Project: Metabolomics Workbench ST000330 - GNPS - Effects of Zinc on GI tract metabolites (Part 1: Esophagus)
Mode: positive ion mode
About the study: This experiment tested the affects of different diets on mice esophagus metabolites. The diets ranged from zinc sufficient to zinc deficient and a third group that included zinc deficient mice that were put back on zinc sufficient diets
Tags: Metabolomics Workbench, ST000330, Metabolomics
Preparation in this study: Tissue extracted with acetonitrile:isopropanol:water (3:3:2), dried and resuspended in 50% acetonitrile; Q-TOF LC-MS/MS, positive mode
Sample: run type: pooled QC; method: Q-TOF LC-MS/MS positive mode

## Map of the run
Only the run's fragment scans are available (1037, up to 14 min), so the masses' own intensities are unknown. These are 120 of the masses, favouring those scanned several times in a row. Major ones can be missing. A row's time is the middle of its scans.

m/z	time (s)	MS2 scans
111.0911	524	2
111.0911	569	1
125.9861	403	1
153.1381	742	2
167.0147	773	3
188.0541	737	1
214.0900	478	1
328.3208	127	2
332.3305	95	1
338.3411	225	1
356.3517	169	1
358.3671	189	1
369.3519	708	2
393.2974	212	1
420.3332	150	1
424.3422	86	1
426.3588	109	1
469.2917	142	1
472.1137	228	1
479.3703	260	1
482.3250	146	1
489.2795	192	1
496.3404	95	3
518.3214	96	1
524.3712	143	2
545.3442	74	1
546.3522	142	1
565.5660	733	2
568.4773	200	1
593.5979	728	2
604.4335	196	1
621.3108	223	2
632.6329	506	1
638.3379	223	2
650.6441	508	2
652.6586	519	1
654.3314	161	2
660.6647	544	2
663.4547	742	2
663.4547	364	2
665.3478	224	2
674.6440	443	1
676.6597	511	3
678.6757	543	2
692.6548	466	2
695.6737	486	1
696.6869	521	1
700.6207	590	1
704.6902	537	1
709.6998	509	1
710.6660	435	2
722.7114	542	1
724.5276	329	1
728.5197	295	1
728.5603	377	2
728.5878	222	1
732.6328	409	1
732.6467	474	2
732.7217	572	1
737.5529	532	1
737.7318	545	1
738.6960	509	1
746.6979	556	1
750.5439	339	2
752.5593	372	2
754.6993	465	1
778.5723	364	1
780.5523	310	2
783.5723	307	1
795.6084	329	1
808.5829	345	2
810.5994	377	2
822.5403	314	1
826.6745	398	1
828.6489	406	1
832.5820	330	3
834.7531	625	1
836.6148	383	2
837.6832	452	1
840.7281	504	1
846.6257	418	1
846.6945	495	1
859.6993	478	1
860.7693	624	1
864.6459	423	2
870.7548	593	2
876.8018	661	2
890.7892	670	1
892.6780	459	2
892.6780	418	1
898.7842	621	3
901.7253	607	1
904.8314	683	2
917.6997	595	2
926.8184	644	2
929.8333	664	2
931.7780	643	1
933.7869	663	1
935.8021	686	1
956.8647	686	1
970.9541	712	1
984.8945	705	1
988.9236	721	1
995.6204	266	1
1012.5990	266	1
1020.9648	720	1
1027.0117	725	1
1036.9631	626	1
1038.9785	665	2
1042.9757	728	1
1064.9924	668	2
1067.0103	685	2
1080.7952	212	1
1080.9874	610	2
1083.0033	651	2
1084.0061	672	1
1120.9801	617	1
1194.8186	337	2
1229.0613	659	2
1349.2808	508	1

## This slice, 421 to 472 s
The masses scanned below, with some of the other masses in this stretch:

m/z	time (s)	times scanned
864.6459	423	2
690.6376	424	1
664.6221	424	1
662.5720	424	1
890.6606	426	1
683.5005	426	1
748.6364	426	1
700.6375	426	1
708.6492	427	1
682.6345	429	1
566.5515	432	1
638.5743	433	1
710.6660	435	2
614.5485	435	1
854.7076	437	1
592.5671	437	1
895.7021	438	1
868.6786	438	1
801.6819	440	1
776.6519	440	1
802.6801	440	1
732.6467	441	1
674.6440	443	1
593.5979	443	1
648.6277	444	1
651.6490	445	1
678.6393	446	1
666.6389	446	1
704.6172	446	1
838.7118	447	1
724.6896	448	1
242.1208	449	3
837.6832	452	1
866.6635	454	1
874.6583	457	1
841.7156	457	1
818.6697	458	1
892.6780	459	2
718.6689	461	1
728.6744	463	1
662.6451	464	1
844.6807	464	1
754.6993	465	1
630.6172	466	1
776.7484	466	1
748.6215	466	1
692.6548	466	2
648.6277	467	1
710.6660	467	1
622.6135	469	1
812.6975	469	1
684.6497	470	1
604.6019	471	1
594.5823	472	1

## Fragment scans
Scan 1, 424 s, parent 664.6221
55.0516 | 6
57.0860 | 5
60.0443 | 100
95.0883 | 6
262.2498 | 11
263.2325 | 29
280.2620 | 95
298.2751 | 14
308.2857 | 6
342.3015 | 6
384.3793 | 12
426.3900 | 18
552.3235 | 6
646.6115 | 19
A weak lead: Cer 42:2;O3, C42H81NO4, [M+H]+.
Annotated peaks: m/z 60.0443 C2H6NO+; m/z 280.2620 C18H34NO+; m/z 646.6115 C42H80NO3+ (H2O lost)

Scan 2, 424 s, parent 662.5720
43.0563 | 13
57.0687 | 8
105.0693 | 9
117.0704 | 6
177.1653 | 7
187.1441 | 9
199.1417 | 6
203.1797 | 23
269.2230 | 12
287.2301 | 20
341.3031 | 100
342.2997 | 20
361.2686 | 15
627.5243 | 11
Ion C41H76NO5+, likely [M+NH4]+ of C41H72O5; structure open.

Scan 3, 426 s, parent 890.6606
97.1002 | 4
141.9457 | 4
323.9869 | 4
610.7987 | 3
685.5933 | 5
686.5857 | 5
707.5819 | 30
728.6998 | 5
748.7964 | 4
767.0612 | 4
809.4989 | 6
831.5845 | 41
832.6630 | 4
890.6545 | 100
Best ion formula, uncertain: C50H94NNaO8P+.
Annotated peaks: m/z 97.1002 C7H13+; m/z 831.5845 C47H85NaO8P+ (C3H9N lost); m/z 890.6545 C50H94NNaO8P+ precursor

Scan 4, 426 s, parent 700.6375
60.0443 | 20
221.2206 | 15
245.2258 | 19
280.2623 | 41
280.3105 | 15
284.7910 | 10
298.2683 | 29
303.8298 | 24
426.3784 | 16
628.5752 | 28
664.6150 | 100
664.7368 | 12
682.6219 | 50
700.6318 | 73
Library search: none. No confident formula. Mass differences fit H2O to 682.6219.

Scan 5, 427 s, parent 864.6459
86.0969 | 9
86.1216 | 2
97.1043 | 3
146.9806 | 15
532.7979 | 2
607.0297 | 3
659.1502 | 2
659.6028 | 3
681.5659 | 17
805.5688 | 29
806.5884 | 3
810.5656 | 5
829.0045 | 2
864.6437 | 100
Probably PC 40:2, C48H92NO8P, as [M+Na]+.
Annotated peaks: m/z 86.0969 C5H12N+; m/z 146.9806 C2H5NaO4P+; m/z 805.5688 C45H83NaO8P+ (C3H9N lost); m/z 864.6437 C48H92NNaO8P+ precursor

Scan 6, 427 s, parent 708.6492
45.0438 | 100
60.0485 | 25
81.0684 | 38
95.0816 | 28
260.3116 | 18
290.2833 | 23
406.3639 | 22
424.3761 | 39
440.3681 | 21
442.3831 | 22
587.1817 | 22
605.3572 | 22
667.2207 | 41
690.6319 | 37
Best ion formula, uncertain: C44H86NO5+. Much of the strong signal is not assigned to this ion.

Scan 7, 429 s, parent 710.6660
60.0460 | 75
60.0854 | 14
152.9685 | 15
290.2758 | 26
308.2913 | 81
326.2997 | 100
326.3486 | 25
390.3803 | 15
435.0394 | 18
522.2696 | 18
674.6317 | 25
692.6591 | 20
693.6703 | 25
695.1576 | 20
The ion is C44H88NO5+. Much of the strong signal is not assigned to this ion.

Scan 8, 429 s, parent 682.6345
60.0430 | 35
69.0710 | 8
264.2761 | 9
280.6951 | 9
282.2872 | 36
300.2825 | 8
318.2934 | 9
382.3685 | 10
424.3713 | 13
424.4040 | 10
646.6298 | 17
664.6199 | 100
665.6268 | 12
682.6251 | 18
Probably Cer 42:1;O4, C42H83NO5, as [M+H]+.
Annotated peaks: m/z 664.6199 C42H82NO4+ (H2O lost); m/z 682.6251 C42H84NO5+ precursor

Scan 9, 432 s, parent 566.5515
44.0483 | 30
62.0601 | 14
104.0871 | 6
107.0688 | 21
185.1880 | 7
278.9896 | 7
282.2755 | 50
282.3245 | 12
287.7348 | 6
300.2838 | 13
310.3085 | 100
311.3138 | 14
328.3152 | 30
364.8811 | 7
A weak lead: Cer 36:1;O2, C36H71NO3, [M+H]+.
Annotated peaks: m/z 44.0483 C2H6N+; m/z 62.0601 C2H8NO+; m/z 107.0688 C4H11O3+; m/z 185.1880 C12H25O+; m/z 310.3085 C20H40NO+

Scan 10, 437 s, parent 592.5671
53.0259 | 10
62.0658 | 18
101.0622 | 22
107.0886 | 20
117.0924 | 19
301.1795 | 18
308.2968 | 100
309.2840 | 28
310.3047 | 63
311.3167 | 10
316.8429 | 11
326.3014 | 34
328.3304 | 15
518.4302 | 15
Best ion formula, uncertain: C38H74NO3+. Much of the strong signal is not assigned to this ion.

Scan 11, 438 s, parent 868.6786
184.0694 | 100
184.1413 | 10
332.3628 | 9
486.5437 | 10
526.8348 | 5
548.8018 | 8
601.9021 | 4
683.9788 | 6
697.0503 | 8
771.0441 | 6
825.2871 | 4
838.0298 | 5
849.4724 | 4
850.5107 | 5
Best ion formula, uncertain: C50H95NO8P+.

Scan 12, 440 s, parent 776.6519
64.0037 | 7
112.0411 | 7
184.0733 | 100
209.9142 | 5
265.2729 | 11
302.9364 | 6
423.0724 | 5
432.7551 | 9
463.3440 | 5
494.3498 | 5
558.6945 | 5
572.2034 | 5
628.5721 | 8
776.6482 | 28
ether phosphatidylcholine; PC O-36:0; C44H90NO7P; [M+H]+. Sum composition; the individual chains are not resolved.

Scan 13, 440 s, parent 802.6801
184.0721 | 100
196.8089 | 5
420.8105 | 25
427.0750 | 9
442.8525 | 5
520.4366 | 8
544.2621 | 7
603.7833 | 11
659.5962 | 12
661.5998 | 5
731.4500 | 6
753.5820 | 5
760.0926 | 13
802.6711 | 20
A weak lead: SM 40:2;O2, C45H89N2O6P, [M+NH4]+.
Annotated peaks: m/z 184.0721 C5H15NO4P+; m/z 802.6711 C45H93N3O6P+ precursor

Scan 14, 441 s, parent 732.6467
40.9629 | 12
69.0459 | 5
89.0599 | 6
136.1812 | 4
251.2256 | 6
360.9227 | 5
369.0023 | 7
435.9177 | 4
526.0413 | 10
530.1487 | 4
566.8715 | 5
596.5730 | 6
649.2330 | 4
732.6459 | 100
The ion is C44H87NNaO5+. Another ion of the same compound would help confirm this.

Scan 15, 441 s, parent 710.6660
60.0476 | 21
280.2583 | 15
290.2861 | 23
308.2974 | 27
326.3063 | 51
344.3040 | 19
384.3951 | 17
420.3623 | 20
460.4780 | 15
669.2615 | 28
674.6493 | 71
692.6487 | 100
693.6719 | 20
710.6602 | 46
The ion is C44H88NO5+.

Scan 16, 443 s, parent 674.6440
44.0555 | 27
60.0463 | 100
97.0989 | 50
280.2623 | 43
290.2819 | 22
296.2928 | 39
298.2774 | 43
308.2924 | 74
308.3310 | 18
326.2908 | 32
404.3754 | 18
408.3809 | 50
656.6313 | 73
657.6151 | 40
Best ion formula, uncertain: C44H84NO3+.

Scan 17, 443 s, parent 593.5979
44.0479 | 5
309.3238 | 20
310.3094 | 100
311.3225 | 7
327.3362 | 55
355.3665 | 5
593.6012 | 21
Best ion formula, uncertain: C38H77N2O2+. This spectrum alone may not be enough to confirm it.
Structure candidates for C38H76N2O2 [M+H]+, most likely first: CCCCCCCCCCCCCCCCCC(=O)NCCNC(=O)CCCCCCCCCCCCCCCCC (0.47); something else (0.53)
Annotated peaks: m/z 309.3238 C20H41N2+; m/z 310.3094 C20H40NO+; m/z 327.3362 C20H43N2O+; m/z 355.3665 C22H47N2O+; m/z 593.6012 C38H77N2O2+ precursor

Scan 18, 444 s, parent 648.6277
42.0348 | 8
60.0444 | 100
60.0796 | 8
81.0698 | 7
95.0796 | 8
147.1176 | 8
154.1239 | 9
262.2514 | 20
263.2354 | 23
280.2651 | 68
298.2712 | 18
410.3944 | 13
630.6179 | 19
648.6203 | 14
Ion C42H82NO3+, likely [M+H]+ of C42H81NO3; structure open. Likely class: Sphingolipids.
Annotated peaks: m/z 60.0444 C2H6NO+; m/z 60.0796 C3H10N+; m/z 81.0698 C6H9+; m/z 262.2514 C18H32N+; m/z 263.2354 C18H31O+; m/z 648.6203 C42H82NO3+ precursor

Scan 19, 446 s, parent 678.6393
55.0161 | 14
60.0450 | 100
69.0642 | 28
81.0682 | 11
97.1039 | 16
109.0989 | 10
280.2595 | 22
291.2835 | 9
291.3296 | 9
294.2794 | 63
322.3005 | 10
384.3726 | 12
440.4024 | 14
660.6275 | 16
Best ion formula, uncertain: C43H84NO4+.

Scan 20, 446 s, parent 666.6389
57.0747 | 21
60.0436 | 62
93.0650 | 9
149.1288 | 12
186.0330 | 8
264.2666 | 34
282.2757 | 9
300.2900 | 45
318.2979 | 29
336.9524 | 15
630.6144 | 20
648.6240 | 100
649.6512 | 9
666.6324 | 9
Ion C42H84NO4+, likely [M+H]+ of C42H83NO4; structure open. Likely class: Sphingolipids.
Annotated peaks: m/z 60.0436 C2H6NO+; m/z 264.2666 C18H34N+; m/z 318.2979 C18H40NO3+; m/z 630.6144 C42H80NO2+ (2 H2O lost); m/z 648.6240 C42H82NO3+ (H2O lost); m/z 666.6324 C42H84NO4+ precursor

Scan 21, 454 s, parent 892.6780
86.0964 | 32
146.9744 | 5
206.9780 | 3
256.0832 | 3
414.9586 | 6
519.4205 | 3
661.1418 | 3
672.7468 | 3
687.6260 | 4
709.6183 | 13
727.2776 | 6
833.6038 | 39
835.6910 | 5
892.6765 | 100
Best ion formula, uncertain: C52H95NO8P+.

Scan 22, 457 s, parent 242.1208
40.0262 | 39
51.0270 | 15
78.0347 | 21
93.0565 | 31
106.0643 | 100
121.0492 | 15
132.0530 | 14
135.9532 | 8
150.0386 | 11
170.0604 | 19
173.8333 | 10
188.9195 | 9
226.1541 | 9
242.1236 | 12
Best ion formula, uncertain: C12H20NO2S+.

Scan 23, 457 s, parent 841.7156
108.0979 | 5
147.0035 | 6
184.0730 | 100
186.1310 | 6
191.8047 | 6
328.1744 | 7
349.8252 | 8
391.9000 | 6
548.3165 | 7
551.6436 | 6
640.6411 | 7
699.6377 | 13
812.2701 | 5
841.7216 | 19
[M+H]+ of SM 44:2;O2, C49H97N2O6P (rule-based lipid annotation). Sum composition; the individual chains are not resolved.
Annotated peaks: m/z 184.0730 C5H15NO4P+; m/z 699.6377 C43H88O4P+ (C6H10N2O2 lost)

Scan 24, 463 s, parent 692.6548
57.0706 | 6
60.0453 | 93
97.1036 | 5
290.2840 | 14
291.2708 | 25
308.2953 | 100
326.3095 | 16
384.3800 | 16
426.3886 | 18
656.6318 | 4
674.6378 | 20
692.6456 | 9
The ion is C44H86NO4+.

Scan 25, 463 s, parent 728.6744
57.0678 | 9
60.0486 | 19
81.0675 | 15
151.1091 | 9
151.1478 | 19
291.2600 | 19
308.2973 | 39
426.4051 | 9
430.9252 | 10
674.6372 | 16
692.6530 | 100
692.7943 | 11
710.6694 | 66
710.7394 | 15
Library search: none. No confident formula. Mass differences fit 3 H2O to 674.6372.

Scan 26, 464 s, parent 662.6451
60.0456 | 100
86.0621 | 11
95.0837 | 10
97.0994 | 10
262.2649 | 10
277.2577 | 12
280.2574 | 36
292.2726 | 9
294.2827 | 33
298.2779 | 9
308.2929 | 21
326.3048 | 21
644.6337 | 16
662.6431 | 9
Best ion formula, uncertain: C43H84NO3+.

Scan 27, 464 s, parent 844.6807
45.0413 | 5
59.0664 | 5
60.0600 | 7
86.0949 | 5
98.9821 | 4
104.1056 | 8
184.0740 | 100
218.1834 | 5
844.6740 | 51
Best ion formula, uncertain: C48H95NO8P+. Likely class: Glycerophospholipids.
Annotated peaks: m/z 104.1056 C5H14NO+; m/z 844.6740 C48H95NO8P+ precursor

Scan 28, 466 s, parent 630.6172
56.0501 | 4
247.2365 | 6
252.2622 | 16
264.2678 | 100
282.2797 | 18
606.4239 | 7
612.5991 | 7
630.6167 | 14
Best ion formula, uncertain: C42H80NO2+. This spectrum alone may not be enough to confirm it.
Annotated peaks: m/z 56.0501 C3H6N+; m/z 264.2678 C18H34N+; m/z 630.6167 C42H80NO2+ precursor

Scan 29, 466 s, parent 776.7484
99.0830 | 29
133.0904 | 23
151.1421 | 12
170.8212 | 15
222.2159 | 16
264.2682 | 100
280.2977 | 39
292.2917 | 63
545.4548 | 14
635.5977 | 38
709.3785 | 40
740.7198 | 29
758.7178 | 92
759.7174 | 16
Best ion formula, uncertain: C50H98NO4+.

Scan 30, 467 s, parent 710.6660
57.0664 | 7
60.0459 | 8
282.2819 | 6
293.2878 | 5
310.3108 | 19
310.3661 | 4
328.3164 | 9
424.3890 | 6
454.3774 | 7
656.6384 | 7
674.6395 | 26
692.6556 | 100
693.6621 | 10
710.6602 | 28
Best ion formula, uncertain: C44H88NO5+.

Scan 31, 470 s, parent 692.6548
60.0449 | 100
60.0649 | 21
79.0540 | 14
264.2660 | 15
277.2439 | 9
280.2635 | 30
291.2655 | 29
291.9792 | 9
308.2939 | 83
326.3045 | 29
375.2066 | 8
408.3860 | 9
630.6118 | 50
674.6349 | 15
Ion C44H86NO4+, likely [M+H]+ of C44H85NO4; structure open. Likely class: Sphingolipids.
Annotated peaks: m/z 60.0449 C2H6NO+; m/z 79.0540 C6H7+; m/z 308.2939 C20H38NO+; m/z 326.3045 C20H40NO2+

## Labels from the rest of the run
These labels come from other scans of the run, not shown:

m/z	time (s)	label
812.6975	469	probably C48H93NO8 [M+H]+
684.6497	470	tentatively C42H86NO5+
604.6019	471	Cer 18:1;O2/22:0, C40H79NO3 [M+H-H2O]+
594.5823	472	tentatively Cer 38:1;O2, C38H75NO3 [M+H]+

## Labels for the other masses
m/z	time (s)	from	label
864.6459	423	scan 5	likely PC 40:2, C48H92NO8P [M+Na]+
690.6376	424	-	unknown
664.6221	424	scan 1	tentatively Cer 42:2;O3, C42H81NO4 [M+H]+
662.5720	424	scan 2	probably C41H72O5 [M+NH4]+
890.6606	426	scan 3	tentatively C50H94NNaO8P+
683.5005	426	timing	probably [M+K]+ of the molecule that gives 662.5720 (C41H72O5)
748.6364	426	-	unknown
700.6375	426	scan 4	unknown
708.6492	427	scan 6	tentatively C44H86NO5+ (the spectrum may be mixed)
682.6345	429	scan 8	likely Cer 42:1;O4, C42H83NO5 [M+H]+
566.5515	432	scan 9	tentatively Cer 36:1;O2, C36H71NO3 [M+H]+
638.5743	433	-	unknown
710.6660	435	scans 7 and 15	probably C44H88NO5+ (the spectrum may be mixed)
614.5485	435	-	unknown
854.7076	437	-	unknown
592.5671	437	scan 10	tentatively C38H74NO3+ (the spectrum may be mixed)
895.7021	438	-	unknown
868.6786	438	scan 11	tentatively C50H95NO8P+
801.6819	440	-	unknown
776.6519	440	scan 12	PC O-36:0, C44H90NO7P [M+H]+
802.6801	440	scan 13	tentatively SM 40:2;O2, C45H89N2O6P [M+NH4]+
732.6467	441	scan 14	probably C44H87NNaO5+
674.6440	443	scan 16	tentatively C44H84NO3+
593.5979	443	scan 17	tentatively C38H77N2O2+
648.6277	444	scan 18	probably C42H81NO3 [M+H]+
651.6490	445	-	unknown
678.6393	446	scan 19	tentatively C43H84NO4+
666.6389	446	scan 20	probably C42H83NO4 [M+H]+
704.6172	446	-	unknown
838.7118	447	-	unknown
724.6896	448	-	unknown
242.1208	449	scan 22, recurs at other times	tentatively C12H20NO2S+ (perhaps background, or a peak's tail)
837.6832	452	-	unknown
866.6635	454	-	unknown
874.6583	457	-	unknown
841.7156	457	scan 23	SM 44:2;O2, C49H97N2O6P [M+H]+
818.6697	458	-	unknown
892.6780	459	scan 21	tentatively C52H95NO8P+
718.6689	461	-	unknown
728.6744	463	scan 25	unknown
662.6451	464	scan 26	tentatively C43H84NO3+
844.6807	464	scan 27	tentatively C48H95NO8P+
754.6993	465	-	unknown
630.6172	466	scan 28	tentatively C42H80NO2+
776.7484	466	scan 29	tentatively C50H98NO4+
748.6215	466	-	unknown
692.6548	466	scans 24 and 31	probably C44H85NO4 [M+H]+
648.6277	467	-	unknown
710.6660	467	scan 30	tentatively C44H88NO5+
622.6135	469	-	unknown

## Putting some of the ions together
- At 424 s, 2 masses probably come from one molecule, C41H72O5: 662.5720 [M+NH4]+ and 683.5005 [M+K]+.